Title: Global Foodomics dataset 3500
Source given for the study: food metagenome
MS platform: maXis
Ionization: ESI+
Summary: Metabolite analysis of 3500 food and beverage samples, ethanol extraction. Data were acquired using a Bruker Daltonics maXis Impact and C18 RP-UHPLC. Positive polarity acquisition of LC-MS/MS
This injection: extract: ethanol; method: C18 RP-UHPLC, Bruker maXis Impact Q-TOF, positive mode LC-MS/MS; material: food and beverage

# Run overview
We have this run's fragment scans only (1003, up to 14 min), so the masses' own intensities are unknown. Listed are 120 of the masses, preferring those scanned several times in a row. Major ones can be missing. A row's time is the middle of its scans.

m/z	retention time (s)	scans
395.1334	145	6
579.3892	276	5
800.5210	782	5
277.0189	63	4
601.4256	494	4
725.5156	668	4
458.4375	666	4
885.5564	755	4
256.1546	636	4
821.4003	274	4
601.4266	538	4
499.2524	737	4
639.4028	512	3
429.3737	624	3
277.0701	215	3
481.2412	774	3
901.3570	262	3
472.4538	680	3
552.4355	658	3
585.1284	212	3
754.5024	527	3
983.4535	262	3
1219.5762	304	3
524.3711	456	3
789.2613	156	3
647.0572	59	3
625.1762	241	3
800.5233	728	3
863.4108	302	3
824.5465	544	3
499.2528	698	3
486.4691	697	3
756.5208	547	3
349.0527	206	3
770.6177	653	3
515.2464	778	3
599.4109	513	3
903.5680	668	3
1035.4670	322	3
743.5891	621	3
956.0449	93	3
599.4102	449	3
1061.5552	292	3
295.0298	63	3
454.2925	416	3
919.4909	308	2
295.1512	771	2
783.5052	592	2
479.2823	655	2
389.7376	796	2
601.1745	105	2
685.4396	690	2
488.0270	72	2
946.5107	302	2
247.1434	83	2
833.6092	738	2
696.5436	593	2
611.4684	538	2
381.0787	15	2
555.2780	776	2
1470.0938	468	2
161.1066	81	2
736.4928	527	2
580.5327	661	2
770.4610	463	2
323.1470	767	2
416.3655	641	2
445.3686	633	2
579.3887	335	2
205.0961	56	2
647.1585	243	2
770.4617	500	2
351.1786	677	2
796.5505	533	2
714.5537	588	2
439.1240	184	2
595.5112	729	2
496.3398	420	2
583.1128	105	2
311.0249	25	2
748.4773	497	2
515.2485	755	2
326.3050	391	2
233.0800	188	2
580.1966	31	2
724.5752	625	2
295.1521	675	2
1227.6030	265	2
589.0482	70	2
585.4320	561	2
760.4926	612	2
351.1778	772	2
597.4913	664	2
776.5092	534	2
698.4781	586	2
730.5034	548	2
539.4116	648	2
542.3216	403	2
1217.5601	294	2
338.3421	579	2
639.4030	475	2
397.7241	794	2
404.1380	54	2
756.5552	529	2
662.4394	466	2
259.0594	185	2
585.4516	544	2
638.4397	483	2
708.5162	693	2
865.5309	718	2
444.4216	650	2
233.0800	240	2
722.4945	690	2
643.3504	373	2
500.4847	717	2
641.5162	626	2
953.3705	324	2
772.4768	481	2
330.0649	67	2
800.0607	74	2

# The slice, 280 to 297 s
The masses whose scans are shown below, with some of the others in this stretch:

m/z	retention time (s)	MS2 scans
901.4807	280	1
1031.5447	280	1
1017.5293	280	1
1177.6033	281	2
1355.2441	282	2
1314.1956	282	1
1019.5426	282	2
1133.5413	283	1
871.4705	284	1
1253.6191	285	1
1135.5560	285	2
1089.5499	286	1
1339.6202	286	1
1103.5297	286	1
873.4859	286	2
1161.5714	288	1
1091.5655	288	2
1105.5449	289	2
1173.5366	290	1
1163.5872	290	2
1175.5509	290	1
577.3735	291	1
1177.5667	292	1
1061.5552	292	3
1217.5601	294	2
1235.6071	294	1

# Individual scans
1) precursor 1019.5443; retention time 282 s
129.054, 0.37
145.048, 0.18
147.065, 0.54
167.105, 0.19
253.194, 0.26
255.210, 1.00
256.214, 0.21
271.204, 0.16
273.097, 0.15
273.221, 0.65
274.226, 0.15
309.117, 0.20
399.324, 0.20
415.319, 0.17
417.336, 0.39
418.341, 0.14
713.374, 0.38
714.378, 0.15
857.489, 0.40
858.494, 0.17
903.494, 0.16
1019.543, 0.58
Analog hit: Protodioscin | CC(CCC1(O)OC2CC3C4CC=C5CC(OC6OC(CO)C(OC7OC(C)C(O)C(O)C7O)C(O)C6OC6OC(C)C(O)C(O)C6O)CCC5(C)C4CCC3(C)C2C1C)COC1OC(CO)C(O)C(O)C1O | [M+H]+ | delta -30.0106 | -CH2O. Ion C50H83O21+, neutral C50H82O21. The link is tentative.
Peak assignments: 129.054: C6H9O3+; 145.048: C6H9O4+; 147.065: C6H11O4+; 167.105: C10H15O2+; 253.194: C19H25+; 255.210: C19H27+; 271.204: C19H27O+; 273.097: C12H17O7+; 273.221: C19H29O+; 309.117: C12H21O9+; 417.336: C27H45O3+; 857.489: C44H73O16+ (C6H10O5 lost); 1019.543: precursor

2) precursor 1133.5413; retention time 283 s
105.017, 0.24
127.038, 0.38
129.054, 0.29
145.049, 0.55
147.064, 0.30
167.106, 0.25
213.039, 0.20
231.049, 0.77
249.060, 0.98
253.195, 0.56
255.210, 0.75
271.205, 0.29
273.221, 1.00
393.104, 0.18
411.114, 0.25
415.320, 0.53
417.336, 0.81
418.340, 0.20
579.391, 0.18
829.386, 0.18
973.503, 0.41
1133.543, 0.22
Best ion formula, uncertain: C54H85O25+. (p = 0.78).
Peak assignments: 105.017: C3H5O4+; 127.038: C6H7O3+; 129.054: C6H9O3+; 145.049: C6H9O4+; 147.064: C6H11O4+; 167.106: C10H15O2+; 213.039: C9H9O6+; 231.049: C9H11O7+; 249.060: C9H13O8+; 253.195: C19H25+; 255.210: C19H27+; 271.205: C19H27O+; 273.221: C19H29O+; 393.104: C15H21O12+; 415.320: C27H43O3+; 417.336: C27H45O3+; 1133.543: precursor

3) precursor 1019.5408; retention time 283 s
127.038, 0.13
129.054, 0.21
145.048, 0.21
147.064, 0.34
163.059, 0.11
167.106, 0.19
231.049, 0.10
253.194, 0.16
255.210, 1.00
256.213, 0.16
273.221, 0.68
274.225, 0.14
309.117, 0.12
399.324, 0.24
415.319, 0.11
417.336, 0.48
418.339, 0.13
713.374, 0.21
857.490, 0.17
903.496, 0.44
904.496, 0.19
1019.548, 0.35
Composition C50H83O21+; not identified further. (p = 0.99). Class: Steroids and steroid derivatives.
Peak assignments: 127.038: C6H7O3+; 129.054: C6H9O3+; 145.048: C6H9O4+; 147.064: C6H11O4+; 163.059: C6H11O5+; 167.106: C10H15O2+; 231.049: C9H11O7+; 253.194: C19H25+; 255.210: C19H27+; 273.221: C19H29O+; 309.117: C12H21O9+; 399.324: C27H43O2+; 415.319: C27H43O3+; 417.336: C27H45O3+; 903.496: C45H75O18+ (C5H8O3 lost); 1019.548: precursor

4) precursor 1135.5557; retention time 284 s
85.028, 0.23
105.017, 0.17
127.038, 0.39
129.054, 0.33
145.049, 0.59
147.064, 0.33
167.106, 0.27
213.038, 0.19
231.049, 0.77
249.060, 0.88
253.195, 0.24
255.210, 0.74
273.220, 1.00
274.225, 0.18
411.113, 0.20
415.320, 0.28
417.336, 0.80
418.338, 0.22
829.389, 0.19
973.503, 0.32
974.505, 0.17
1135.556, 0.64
Likely formula C54H86O25 ([M+H]+, ion C54H87O25+). (p = 0.70).
Peak assignments: 85.028: C4H5O2+; 105.017: C3H5O4+; 127.038: C6H7O3+; 129.054: C6H9O3+; 145.049: C6H9O4+; 147.064: C6H11O4+; 167.106: C10H15O2+; 213.038: C9H9O6+; 231.049: C9H11O7+; 249.060: C9H13O8+; 253.195: C19H25+; 255.210: C19H27+; 273.220: C19H29O+; 415.320: C27H43O3+; 417.336: C27H45O3+; 1135.556: precursor

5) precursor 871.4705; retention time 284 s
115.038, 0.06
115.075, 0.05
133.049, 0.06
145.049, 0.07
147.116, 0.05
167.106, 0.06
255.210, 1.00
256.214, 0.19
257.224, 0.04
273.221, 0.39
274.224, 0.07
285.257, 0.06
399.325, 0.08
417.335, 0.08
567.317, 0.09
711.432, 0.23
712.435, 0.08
Likely formula C44H70O17 ([M+H]+, ion C44H71O17+). (p = 0.85).
Peak assignments: 115.038: C5H7O3+; 115.075: C6H11O2+; 133.049: C5H9O4+; 145.049: C6H9O4+; 147.116: C11H15+; 167.106: C10H15O2+; 255.210: C19H27+; 257.224: C19H29+; 273.221: C19H29O+; 285.257: C21H33+; 399.325: C27H43O2+; 417.335: C27H45O3+; 567.317: C30H47O10+; 711.432: C38H63O12+ (C6H8O5 lost)

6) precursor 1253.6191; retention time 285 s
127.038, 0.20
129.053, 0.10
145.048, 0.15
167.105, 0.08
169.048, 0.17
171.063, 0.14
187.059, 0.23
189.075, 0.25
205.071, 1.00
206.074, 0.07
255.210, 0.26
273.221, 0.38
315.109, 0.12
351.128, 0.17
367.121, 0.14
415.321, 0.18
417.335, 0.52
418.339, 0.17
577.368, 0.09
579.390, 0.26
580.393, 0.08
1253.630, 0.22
Likely formula C59H96O28 ([M+H]+, ion C59H97O28+). This scan alone may not settle the call. (p = 0.91).
Peak assignments: 127.038: C6H7O3+; 129.053: C6H9O3+; 145.048: C6H9O4+; 167.105: C10H15O2+; 169.048: C8H9O4+; 171.063: C8H11O4+; 187.059: C8H11O5+; 189.075: C8H13O5+; 205.071: C8H13O6+; 255.210: C19H27+; 273.221: C19H29O+; 315.109: C14H19O8+; 351.128: C14H23O10+; 367.121: C14H23O11+; 415.321: C27H43O3+; 417.335: C27H45O3+

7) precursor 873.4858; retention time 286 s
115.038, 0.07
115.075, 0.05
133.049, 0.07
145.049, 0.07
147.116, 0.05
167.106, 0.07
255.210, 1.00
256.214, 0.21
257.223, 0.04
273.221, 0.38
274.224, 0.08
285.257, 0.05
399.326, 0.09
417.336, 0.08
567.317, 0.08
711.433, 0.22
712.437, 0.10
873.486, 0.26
Likely formula C44H72O17 ([M+H]+, ion C44H73O17+). (p = 0.86).
Candidates for C44H72O17 [M+H]+, with the chance of each: CC1=C(CCC(C)COC2OC(CO)C(O)C(O)C2O)OC2CC3C4CCC5CC(OC6OC(COC7OCC(O)C(O)C7O)C(O)C(O)C6O)CCC5(C)C4CCC3(C)C12, p=0.11; CC1CCC2(OC1)OC1CC3C4CCC5CC(OC6OC(COC7OCC(O)C(O)C7O)C(OC7OC(CO)C(O)C(O)C7O)C(O)C6O)CCC5(C)C4CCC3(C)C1C2C, p=0.05; Capsicoside C2, CC1CCC2(OC1)OC1CC3C4CCC5CC(OC6OC(CO)C(OC7OC(CO)C(O)C(OC8OCC(O)C(O)C8O)C7O)C(O)C6O)CCC5(C)C4CCC3(C)C1C2C, p=0.03; CC1CCC2(OC1)OC1CC3C4CCC5CC(OC6OC(CO)C(O)C(OC7OCC(O)C(O)C7O)C6OC6OC(CO)C(O)C(O)C6O)CCC5(C)C4CCC3(C)C1C2C, p=0.03; not listed, p=0.78
Peak assignments: 115.038: C5H7O3+; 115.075: C6H11O2+; 133.049: C5H9O4+; 145.049: C6H9O4+; 147.116: C11H15+; 167.106: C10H15O2+; 255.210: C19H27+; 273.221: C19H29O+; 285.257: C21H33+; 399.326: C27H43O2+; 417.336: C27H45O3+; 567.317: C30H47O10+; 711.433: C38H63O12+ (C6H10O5 lost); 873.486: precursor

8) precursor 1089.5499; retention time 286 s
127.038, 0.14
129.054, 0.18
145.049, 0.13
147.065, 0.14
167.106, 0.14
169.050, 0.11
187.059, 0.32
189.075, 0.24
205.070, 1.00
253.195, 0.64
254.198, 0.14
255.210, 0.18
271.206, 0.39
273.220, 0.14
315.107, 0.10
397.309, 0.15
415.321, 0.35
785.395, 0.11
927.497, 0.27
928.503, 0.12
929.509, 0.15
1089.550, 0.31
Tentatively CC(=O)OCC1OC(OC2C(O)C(CO)OC(OC3CCC4(C)C(=CCC5C4CCC4(C)C5CC5OC(O)(CCC(C)COC6OC(C)C(O)C(O)C6O)C(C)C54)C3)C2O)C(O)C(OC2OC(CO)C(O)C(O)C2O)C1O or a related isomer (C53H86O24, [M+H-H2O]+). (p = 0.51).
Peak assignments: 127.038: C6H7O3+; 129.054: C6H9O3+; 145.049: C6H9O4+; 147.065: C6H11O4+; 167.106: C10H15O2+; 169.050: C8H9O4+; 187.059: C8H11O5+; 189.075: C8H13O5+; 205.070: C8H13O6+; 253.195: C19H25+; 255.210: C19H27+; 271.206: C19H27O+; 273.220: C19H29O+; 315.107: C14H19O8+; 397.309: C27H41O2+; 415.321: C27H43O3+; 1089.550: precursor

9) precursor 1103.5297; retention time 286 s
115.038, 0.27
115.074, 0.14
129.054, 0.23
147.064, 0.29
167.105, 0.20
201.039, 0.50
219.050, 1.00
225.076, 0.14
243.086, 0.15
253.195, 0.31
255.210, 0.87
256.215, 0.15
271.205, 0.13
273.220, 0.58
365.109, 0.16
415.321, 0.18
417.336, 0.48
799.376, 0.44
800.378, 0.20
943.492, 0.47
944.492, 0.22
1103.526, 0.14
Best ion formula, uncertain: C53H83O24+. (p = 0.55).
Candidates for C53H82O24 [M+H]+, with the chance of each: CC1OC(OC2C(OC(=O)C34CCC(C)(C)CC3C3=CCC5C6(C)CC(=O)C(OC7OC(CO)C(O)C(O)C7O)C(C)(C(=O)O)C6CCC5(C)C3(C)CC4)OC(CO)C(O)C2O)C(O)C(O)C1OC1OCC(O)C(O)C1O, p=0.07; CC1OC(OC2C(OC3C(OC4CCC5(C)C(CCC6(C)C5CC=C5C7CC(C)(C(=O)O)CC(=O)C7(C)CCC56C)C4(C)CO)OC(C(=O)O)C(O)C3O)OC(CO)C(O)C2OC2OCC(O)C(O)C2O)C(O)C(O)C1O, p=0.06; CC1OC(OCC2OC(OC3CCC4(C)C(CCC5(C)C4CC=C4C6CC(C)(C(=O)O)C7CC6(C(=O)O7)C(O)CC45C)C3(C)C)C(OC3OC(CO)C(O)C(O)C3O)C(O)C2O)C(OC2OCC(O)C(O)C2O)C(O)C1O, p=0.05; CC1OC(OC(=O)C23CCC(C)(C)CC2C2=CCC4C5(C(=O)O)CCC(O)C(C)(C(=O)O)C5CCC4(C)C2(C)CC3)C(OC2OC(C)C(OC3OC(CO)C(OC4OCC(O)C(O)C4O)C(O)C3O)C(O)C2O)C(O)C1O, p=0.04; not listed, p=0.78
Peak assignments: 115.038: C5H7O3+; 115.074: C6H11O2+; 129.054: C6H9O3+; 147.064: C6H11O4+; 167.105: C10H15O2+; 201.039: C8H9O6+; 219.050: C8H11O7+; 225.076: C11H13O5+; 243.086: C11H15O6+; 253.195: C19H25+; 255.210: C19H27+; 271.205: C19H27O+; 273.220: C19H29O+; 365.109: C14H21O11+; 415.321: C27H43O3+; 417.336: C27H45O3+; 1103.526: precursor

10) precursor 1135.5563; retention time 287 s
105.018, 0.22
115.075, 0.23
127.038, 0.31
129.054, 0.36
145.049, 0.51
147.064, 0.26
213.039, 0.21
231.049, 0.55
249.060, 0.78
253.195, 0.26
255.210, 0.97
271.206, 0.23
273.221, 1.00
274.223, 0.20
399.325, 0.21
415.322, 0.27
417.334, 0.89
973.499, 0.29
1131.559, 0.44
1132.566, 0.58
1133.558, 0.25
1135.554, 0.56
Composition C54H87O25+; not identified further. (p = 0.98).
Peak assignments: 105.018: C3H5O4+; 115.075: C6H11O2+; 127.038: C6H7O3+; 129.054: C6H9O3+; 145.049: C6H9O4+; 147.064: C6H11O4+; 213.039: C9H9O6+; 231.049: C9H11O7+; 249.060: C9H13O8+; 253.195: C19H25+; 255.210: C19H27+; 271.206: C19H27O+; 273.221: C19H29O+; 399.325: C27H43O2+; 415.322: C27H43O3+; 417.334: C27H45O3+; 973.499: C48H77O20+ (C6H10O5 lost); 1135.554: precursor

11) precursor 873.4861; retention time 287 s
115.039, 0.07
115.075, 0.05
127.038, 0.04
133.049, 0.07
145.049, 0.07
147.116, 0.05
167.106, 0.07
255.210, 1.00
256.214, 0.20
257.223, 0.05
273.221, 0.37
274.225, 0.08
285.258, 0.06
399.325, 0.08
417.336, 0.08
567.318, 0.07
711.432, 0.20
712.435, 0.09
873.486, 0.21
Likely formula C44H72O17 ([M+H]+, ion C44H73O17+). (p = 0.86).
Candidates for C44H72O17 [M+H]+, with the chance of each: CC1=C(CCC(C)COC2OC(CO)C(O)C(O)C2O)OC2CC3C4CCC5CC(OC6OC(COC7OCC(O)C(O)C7O)C(O)C(O)C6O)CCC5(C)C4CCC3(C)C12, p=0.11; CC1CCC2(OC1)OC1CC3C4CCC5CC(OC6OC(COC7OCC(O)C(O)C7O)C(OC7OC(CO)C(O)C(O)C7O)C(O)C6O)CCC5(C)C4CCC3(C)C1C2C, p=0.05; Capsicoside C2, CC1CCC2(OC1)OC1CC3C4CCC5CC(OC6OC(CO)C(OC7OC(CO)C(O)C(OC8OCC(O)C(O)C8O)C7O)C(O)C6O)CCC5(C)C4CCC3(C)C1C2C, p=0.03; CC1CCC2(OC1)OC1CC3C4CCC5CC(OC6OC(CO)C(O)C(OC7OCC(O)C(O)C7O)C6OC6OC(CO)C(O)C(O)C6O)CCC5(C)C4CCC3(C)C1C2C, p=0.03; not listed, p=0.78
Peak assignments: 115.039: C5H7O3+; 115.075: C6H11O2+; 127.038: C6H7O3+; 133.049: C5H9O4+; 145.049: C6H9O4+; 147.116: C11H15+; 167.106: C10H15O2+; 255.210: C19H27+; 273.221: C19H29O+; 285.258: C21H33+; 399.325: C27H43O2+; 417.336: C27H45O3+; 567.318: C30H47O10+; 711.432: C38H63O12+ (C6H10O5 lost); 873.486: precursor

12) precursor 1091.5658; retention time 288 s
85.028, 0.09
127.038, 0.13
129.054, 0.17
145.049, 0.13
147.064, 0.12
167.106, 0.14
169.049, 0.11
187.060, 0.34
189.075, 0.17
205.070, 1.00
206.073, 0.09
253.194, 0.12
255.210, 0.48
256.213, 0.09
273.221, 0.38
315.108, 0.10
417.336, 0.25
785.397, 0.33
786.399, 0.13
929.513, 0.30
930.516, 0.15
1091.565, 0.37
Tentatively CC(=O)OC1C(O)C(C)OC(OC2C(OC3CCC4(C)C(=CCC5C4CCC4(C)C5CC5OC(O)(CCC(C)COC6OC(CO)C(O)C(O)C6O)C(C)C54)C3)OC(CO)C(OC3OC(C)C(O)C(O)C3O)C2O)C1O or a related isomer (C53H86O23, [M+H]+). (p = 0.52).
Peak assignments: 85.028: C4H5O2+; 127.038: C6H7O3+; 129.054: C6H9O3+; 145.049: C6H9O4+; 147.064: C6H11O4+; 167.106: C10H15O2+; 169.049: C8H9O4+; 187.060: C8H11O5+; 189.075: C8H13O5+; 205.070: C8H13O6+; 253.194: C19H25+; 255.210: C19H27+; 273.221: C19H29O+; 315.108: C14H19O8+; 417.336: C27H45O3+; 1091.565: precursor

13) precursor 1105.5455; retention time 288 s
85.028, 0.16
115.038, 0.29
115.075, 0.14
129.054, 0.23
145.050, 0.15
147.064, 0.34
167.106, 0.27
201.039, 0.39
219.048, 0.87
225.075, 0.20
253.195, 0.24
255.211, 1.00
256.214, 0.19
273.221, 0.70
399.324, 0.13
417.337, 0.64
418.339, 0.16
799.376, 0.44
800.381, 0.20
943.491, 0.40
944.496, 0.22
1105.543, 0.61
Best ion formula, uncertain: C53H85O24+. (p = 0.70).
Peak assignments: 85.028: C4H5O2+; 115.038: C5H7O3+; 115.075: C6H11O2+; 129.054: C6H9O3+; 145.050: C6H9O4+; 147.064: C6H11O4+; 167.106: C10H15O2+; 201.039: C8H9O6+; 219.048: C8H11O7+; 225.075: C11H13O5+; 253.195: C19H25+; 255.211: C19H27+; 273.221: C19H29O+; 399.324: C27H43O2+; 417.337: C27H45O3+; 1105.543: precursor

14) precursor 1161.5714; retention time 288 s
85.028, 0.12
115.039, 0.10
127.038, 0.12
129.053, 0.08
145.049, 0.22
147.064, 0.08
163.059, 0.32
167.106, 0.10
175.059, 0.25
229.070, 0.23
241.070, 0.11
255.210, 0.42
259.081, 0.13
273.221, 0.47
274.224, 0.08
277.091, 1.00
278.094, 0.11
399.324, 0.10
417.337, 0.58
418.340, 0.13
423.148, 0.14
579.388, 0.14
Best ion formula, uncertain: C56H89O25+. (p = 0.79).
Peak assignments: 85.028: C4H5O2+; 115.039: C5H7O3+; 127.038: C6H7O3+; 129.053: C6H9O3+; 145.049: C6H9O4+; 147.064: C6H11O4+; 163.059: C6H11O5+; 167.106: C10H15O2+; 175.059: C7H11O5+; 229.070: C10H13O6+; 241.070: C11H13O6+; 255.210: C19H27+; 259.081: C11H15O7+; 273.221: C19H29O+; 277.091: C11H17O8+; 399.324: C27H43O2+; 417.337: C27H45O3+; 423.148: C17H27O12+

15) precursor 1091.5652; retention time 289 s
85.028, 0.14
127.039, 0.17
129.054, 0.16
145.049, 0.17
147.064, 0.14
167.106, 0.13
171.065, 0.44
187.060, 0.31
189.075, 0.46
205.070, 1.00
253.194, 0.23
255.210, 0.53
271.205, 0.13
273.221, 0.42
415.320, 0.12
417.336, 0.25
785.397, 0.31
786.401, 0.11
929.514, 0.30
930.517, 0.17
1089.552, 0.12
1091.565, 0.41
Tentatively CC(=O)OC1C(O)C(C)OC(OC2C(OC3CCC4(C)C(=CCC5C4CCC4(C)C5CC5OC(O)(CCC(C)COC6OC(CO)C(O)C(O)C6O)C(C)C54)C3)OC(CO)C(OC3OC(C)C(O)C(O)C3O)C2O)C1O or a related isomer (C53H86O23, [M+H]+). (p = 0.52).
Peak assignments: 85.028: C4H5O2+; 127.039: C6H7O3+; 129.054: C6H9O3+; 145.049: C6H9O4+; 147.064: C6H11O4+; 167.106: C10H15O2+; 171.065: C8H11O4+; 187.060: C8H11O5+; 189.075: C8H13O5+; 205.070: C8H13O6+; 253.194: C19H25+; 255.210: C19H27+; 271.205: C19H27O+; 273.221: C19H29O+; 415.320: C27H43O3+; 417.336: C27H45O3+; 1091.565: precursor

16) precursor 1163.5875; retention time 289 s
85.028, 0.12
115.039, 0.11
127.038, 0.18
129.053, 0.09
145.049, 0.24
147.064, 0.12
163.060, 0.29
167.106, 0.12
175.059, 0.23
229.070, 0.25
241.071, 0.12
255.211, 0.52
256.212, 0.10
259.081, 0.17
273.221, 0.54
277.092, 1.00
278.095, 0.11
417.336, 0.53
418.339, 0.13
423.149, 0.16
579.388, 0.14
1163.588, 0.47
Best ion formula, uncertain: C56H91O25+. (p = 0.71).
Peak assignments: 85.028: C4H5O2+; 115.039: C5H7O3+; 127.038: C6H7O3+; 129.053: C6H9O3+; 145.049: C6H9O4+; 147.064: C6H11O4+; 163.060: C6H11O5+; 167.106: C10H15O2+; 175.059: C7H11O5+; 229.070: C10H13O6+; 241.071: C11H13O6+; 255.211: C19H27+; 259.081: C11H15O7+; 273.221: C19H29O+; 277.092: C11H17O8+; 417.336: C27H45O3+; 423.149: C17H27O12+; 1163.588: precursor

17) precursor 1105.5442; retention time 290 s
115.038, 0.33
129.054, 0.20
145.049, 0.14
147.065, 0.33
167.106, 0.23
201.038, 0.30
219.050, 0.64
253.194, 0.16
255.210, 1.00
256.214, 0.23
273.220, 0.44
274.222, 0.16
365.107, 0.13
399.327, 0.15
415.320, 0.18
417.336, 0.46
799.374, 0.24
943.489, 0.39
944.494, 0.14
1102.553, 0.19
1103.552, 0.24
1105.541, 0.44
Best ion formula, uncertain: C53H85O24+. (p = 0.70). Class: Steroids and steroid derivatives.
Peak assignments: 115.038: C5H7O3+; 129.054: C6H9O3+; 145.049: C6H9O4+; 147.065: C6H11O4+; 167.106: C10H15O2+; 201.038: C8H9O6+; 219.050: C8H11O7+; 253.194: C19H25+; 255.210: C19H27+; 273.220: C19H29O+; 365.107: C14H21O11+; 399.327: C27H43O2+; 415.320: C27H43O3+; 417.336: C27H45O3+; 1105.541: precursor

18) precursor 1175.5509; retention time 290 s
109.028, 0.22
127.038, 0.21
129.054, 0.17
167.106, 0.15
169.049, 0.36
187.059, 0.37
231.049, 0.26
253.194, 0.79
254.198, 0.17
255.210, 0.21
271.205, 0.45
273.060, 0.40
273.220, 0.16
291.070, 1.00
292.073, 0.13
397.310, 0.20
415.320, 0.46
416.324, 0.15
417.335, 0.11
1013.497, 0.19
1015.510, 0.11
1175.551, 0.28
Best ion formula, uncertain: C54H88NaO26+. This ion alone may not settle the call. (p = 0.57).
Peak assignments: 109.028: C6H5O2+; 127.038: C6H7O3+; 129.054: C6H9O3+; 167.106: C10H15O2+; 169.049: C8H9O4+; 187.059: C8H11O5+; 231.049: C9H11O7+; 253.194: C19H25+; 255.210: C19H27+; 271.205: C19H27O+; 273.060: C11H13O8+; 1175.551: precursor

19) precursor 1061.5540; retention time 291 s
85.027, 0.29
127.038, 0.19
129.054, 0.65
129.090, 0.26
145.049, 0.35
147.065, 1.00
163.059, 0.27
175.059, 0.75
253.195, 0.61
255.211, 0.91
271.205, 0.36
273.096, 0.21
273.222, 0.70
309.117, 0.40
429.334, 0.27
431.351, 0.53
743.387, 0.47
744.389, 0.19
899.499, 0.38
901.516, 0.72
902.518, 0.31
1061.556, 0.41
Composition C52H85O22+; not identified further. (p = 0.99).
Peak assignments: 85.027: C4H5O2+; 127.038: C6H7O3+; 129.054: C6H9O3+; 129.090: C7H13O2+; 145.049: C6H9O4+; 147.065: C6H11O4+; 163.059: C6H11O5+; 175.059: C7H11O5+; 253.195: C19H25+; 255.211: C19H27+; 271.205: C19H27O+; 273.096: C12H17O7+; 273.222: C19H29O+; 309.117: C12H21O9+; 429.334: C28H45O3+; 431.351: C28H47O3+; 899.499: C46H75O17+ (C6H10O5 lost); 1061.556: precursor

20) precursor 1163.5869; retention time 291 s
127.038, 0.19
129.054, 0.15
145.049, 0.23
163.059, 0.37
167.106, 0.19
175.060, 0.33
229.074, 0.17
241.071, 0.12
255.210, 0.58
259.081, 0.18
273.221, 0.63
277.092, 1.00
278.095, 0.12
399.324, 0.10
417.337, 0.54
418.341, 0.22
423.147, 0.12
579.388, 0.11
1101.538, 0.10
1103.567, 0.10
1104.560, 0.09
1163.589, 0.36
Best ion formula, uncertain: C56H91O25+. (p = 0.71).
Peak assignments: 127.038: C6H7O3+; 129.054: C6H9O3+; 145.049: C6H9O4+; 163.059: C6H11O5+; 167.106: C10H15O2+; 175.060: C7H11O5+; 241.071: C11H13O6+; 255.210: C19H27+; 259.081: C11H15O7+; 273.221: C19H29O+; 277.092: C11H17O8+; 399.324: C27H43O2+; 417.337: C27H45O3+; 423.147: C17H27O12+; 1101.538: C54H85O23+ (C2H6O2 lost); 1103.567: C54H87O23+ (C2H4O2 lost); 1163.589: precursor

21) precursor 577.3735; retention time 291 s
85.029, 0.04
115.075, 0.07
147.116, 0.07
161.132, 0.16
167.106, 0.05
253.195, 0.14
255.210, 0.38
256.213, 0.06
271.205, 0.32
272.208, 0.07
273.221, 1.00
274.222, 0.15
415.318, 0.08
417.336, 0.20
Composition C33H53O8+; not identified further. (p = 0.95).
Peak assignments: 85.029: C4H5O2+; 115.075: C6H11O2+; 147.116: C11H15+; 161.132: C12H17+; 167.106: C10H15O2+; 253.195: C19H25+; 255.210: C19H27+; 271.205: C19H27O+; 273.221: C19H29O+; 415.318: C27H43O3+ (C6H10O5 lost); 417.336: C27H45O3+ (C6H8O5 lost)

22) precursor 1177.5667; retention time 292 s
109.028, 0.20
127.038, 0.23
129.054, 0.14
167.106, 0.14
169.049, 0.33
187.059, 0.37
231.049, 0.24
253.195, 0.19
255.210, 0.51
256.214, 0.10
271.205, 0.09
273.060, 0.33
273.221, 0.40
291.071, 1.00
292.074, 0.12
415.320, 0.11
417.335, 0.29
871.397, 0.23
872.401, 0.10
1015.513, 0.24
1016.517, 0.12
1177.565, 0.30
Best ion formula, uncertain: C56H89O26+. (p = 0.56).
Candidates for C56H88O26 [M+H]+, with the chance of each: Herniariasaponin 2, CC(=O)OC1CC2(C)C(CCC3(C)C2CC=C2C4CC(C)(C)CCC4(C(=O)OC4OC(COC5OC(CO)C(OC6OC(C)C(O)C(O)C6O)C(O)C5O)C(O)C(O)C4OC4OC(CO)C(O)C(O)C4O)CCC23C)C(C)(C(=O)O)C1O, p=0.06; CC(=O)OCC1OC(OC2C(OC(=O)C34CCC(C)(C)CC3C3=CCC5C6(C)CC(O)C(O)C(C)(C(=O)O)C6CCC5(C)C3(C)CC4)OC(COC3OC(CO)C(OC4OC(C)C(O)C(O)C4O)C(O)C3O)C(O)C2O)C(O)C(O)C1O, p=0.04; not listed, p=0.90
Peak assignments: 109.028: C6H5O2+; 127.038: C6H7O3+; 129.054: C6H9O3+; 167.106: C10H15O2+; 169.049: C8H9O4+; 187.059: C8H11O5+; 231.049: C9H11O7+; 253.195: C19H25+; 255.210: C19H27+; 271.205: C19H27O+; 273.060: C11H13O8+; 273.221: C19H29O+; 291.071: C11H15O9+; 415.320: C27H43O3+; 417.335: C27H45O3+; 1177.565: precursor

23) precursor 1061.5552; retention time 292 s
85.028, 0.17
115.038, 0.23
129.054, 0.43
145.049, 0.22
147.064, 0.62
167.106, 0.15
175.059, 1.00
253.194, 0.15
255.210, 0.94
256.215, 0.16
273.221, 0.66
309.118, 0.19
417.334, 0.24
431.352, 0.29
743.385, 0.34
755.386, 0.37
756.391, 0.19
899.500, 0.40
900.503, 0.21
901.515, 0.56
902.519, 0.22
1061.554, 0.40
Composition C52H85O22+; not identified further. (p = 0.99).
Peak assignments: 85.028: C4H5O2+; 115.038: C5H7O3+; 129.054: C6H9O3+; 145.049: C6H9O4+; 147.064: C6H11O4+; 167.106: C10H15O2+; 175.059: C7H11O5+; 253.194: C19H25+; 255.210: C19H27+; 273.221: C19H29O+; 309.118: C12H21O9+; 417.334: C27H45O3+; 431.352: C28H47O3+; 1061.554: precursor

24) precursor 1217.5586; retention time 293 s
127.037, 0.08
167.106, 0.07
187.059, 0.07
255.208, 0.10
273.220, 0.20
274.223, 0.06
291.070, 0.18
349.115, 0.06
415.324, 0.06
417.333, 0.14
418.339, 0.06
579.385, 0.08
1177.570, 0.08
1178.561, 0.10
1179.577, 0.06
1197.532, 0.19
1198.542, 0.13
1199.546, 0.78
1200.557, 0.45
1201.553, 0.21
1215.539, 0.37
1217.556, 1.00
Best ion formula, uncertain: C56H90NaO27+. This ion alone may not settle the call. (p = 0.79).
Peak assignments: 167.106: C10H15O2+; 349.115: C14H21O10+; 1177.570: C56H89O26+ (HNaO lost); 1199.546: C56H88NaO26+ (H2O lost); 1217.556: precursor

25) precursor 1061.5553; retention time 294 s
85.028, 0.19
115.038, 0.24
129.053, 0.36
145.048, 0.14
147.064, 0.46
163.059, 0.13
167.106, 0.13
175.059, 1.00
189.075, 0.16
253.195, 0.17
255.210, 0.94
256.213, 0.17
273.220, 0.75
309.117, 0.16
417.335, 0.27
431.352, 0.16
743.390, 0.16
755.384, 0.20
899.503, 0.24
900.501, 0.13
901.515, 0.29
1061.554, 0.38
Composition C52H85O22+; not identified further. (p = 0.99).
Peak assignments: 85.028: C4H5O2+; 115.038: C5H7O3+; 129.053: C6H9O3+; 145.048: C6H9O4+; 147.064: C6H11O4+; 163.059: C6H11O5+; 167.106: C10H15O2+; 175.059: C7H11O5+; 189.075: C8H13O5+; 253.195: C19H25+; 255.210: C19H27+; 273.220: C19H29O+; 309.117: C12H21O9+; 417.335: C27H45O3+; 431.352: C28H47O3+; 743.390: C30H63O20+; 1061.554: precursor

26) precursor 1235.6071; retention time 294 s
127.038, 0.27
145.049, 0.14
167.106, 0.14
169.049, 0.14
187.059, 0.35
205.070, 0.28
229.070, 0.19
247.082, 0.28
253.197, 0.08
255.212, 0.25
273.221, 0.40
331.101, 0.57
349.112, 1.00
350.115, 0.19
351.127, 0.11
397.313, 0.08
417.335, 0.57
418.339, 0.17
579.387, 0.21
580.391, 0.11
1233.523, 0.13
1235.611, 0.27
Best ion formula, uncertain: C59H95O27+. (p = 0.55).
Candidates for C59H94O27 [M+H]+, with the chance of each: CC(=O)OCC1OC(OC2CCC3(C)C(=CCC4C3CCC3(C)C4CC4OC(CCC(C)COC5OC(CO)C(O)C(O)C5O)=C(C)C43)C2)C(OC2OC(C)C(O)C(O)C2O)C(OC2OC(C)C(OC3OC(CO)C(O)C(O)C3O)C(O)C2O)C1O, p=0.32; not listed, p=0.68
Peak assignments: 127.038: C6H7O3+; 145.049: C6H9O4+; 167.106: C10H15O2+; 169.049: C8H9O4+; 187.059: C8H11O5+; 205.070: C8H13O6+; 229.070: C10H13O6+; 247.082: C10H15O7+; 255.212: C19H27+; 273.221: C19H29O+; 331.101: C14H19O9+; 349.112: C14H21O10+; 351.127: C14H23O10+; 417.335: C27H45O3+; 1235.611: precursor

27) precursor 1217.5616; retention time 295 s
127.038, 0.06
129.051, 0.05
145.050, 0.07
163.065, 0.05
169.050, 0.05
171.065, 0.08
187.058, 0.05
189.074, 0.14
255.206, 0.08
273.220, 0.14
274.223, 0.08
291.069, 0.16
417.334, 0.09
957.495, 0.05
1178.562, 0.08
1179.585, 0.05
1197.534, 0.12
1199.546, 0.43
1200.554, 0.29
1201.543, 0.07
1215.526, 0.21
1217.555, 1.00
Best ion formula, uncertain: C56H90NaO27+. This ion alone may not settle the call. (p = 0.81).
Peak assignments: 127.038: C6H7O3+; 129.051: C4H10NaO3+; 145.050: C6H9O4+; 169.050: C8H9O4+; 171.065: C8H11O4+; 1199.546: C56H88NaO26+ (H2O lost); 1217.555: precursor

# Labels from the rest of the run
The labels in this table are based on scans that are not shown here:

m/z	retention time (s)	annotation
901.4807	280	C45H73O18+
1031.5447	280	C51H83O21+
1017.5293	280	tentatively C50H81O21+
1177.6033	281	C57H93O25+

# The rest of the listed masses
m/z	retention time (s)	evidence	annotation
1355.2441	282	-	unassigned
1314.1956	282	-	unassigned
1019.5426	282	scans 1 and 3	probably C50H82O21 [M+H]+
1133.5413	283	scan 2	tentatively C54H85O25+
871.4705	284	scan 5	probably C44H70O17 [M+H]+
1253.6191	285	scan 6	probably C59H96O28 [M+H]+
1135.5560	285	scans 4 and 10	probably C54H86O25 [M+H]+
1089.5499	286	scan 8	tentatively CC(=O)OCC1OC(OC2C(O)C(CO)OC(OC3CCC4(C)C(=CCC5C4CCC4(C)C5CC5OC(O)(CCC(C)COC6OC(C)C(O)C(O)C6O)C(C)C54)C3)C2O)C(O)C(OC2OC(CO)C(O)C(O)C2O)C1O or an isomer, C53H86O24 [M+H-H2O]+
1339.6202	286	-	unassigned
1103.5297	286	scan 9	tentatively C53H83O24+
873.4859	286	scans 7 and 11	probably C44H72O17 [M+H]+
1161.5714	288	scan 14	tentatively C56H89O25+
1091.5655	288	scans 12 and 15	tentatively CC(=O)OC1C(O)C(C)OC(OC2C(OC3CCC4(C)C(=CCC5C4CCC4(C)C5CC5OC(O)(CCC(C)COC6OC(CO)C(O)C(O)C6O)C(C)C54)C3)OC(CO)C(OC3OC(C)C(O)C(O)C3O)C2O)C1O or an isomer, C53H86O23 [M+H]+
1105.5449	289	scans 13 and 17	tentatively C53H85O24+
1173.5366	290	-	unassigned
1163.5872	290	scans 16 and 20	tentatively C56H91O25+
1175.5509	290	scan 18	tentatively C54H88NaO26+
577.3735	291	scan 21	C33H53O8+
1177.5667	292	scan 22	tentatively C56H89O26+
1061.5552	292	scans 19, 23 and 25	C52H85O22+
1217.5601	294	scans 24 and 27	tentatively C56H90NaO27+
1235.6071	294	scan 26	tentatively C59H95O27+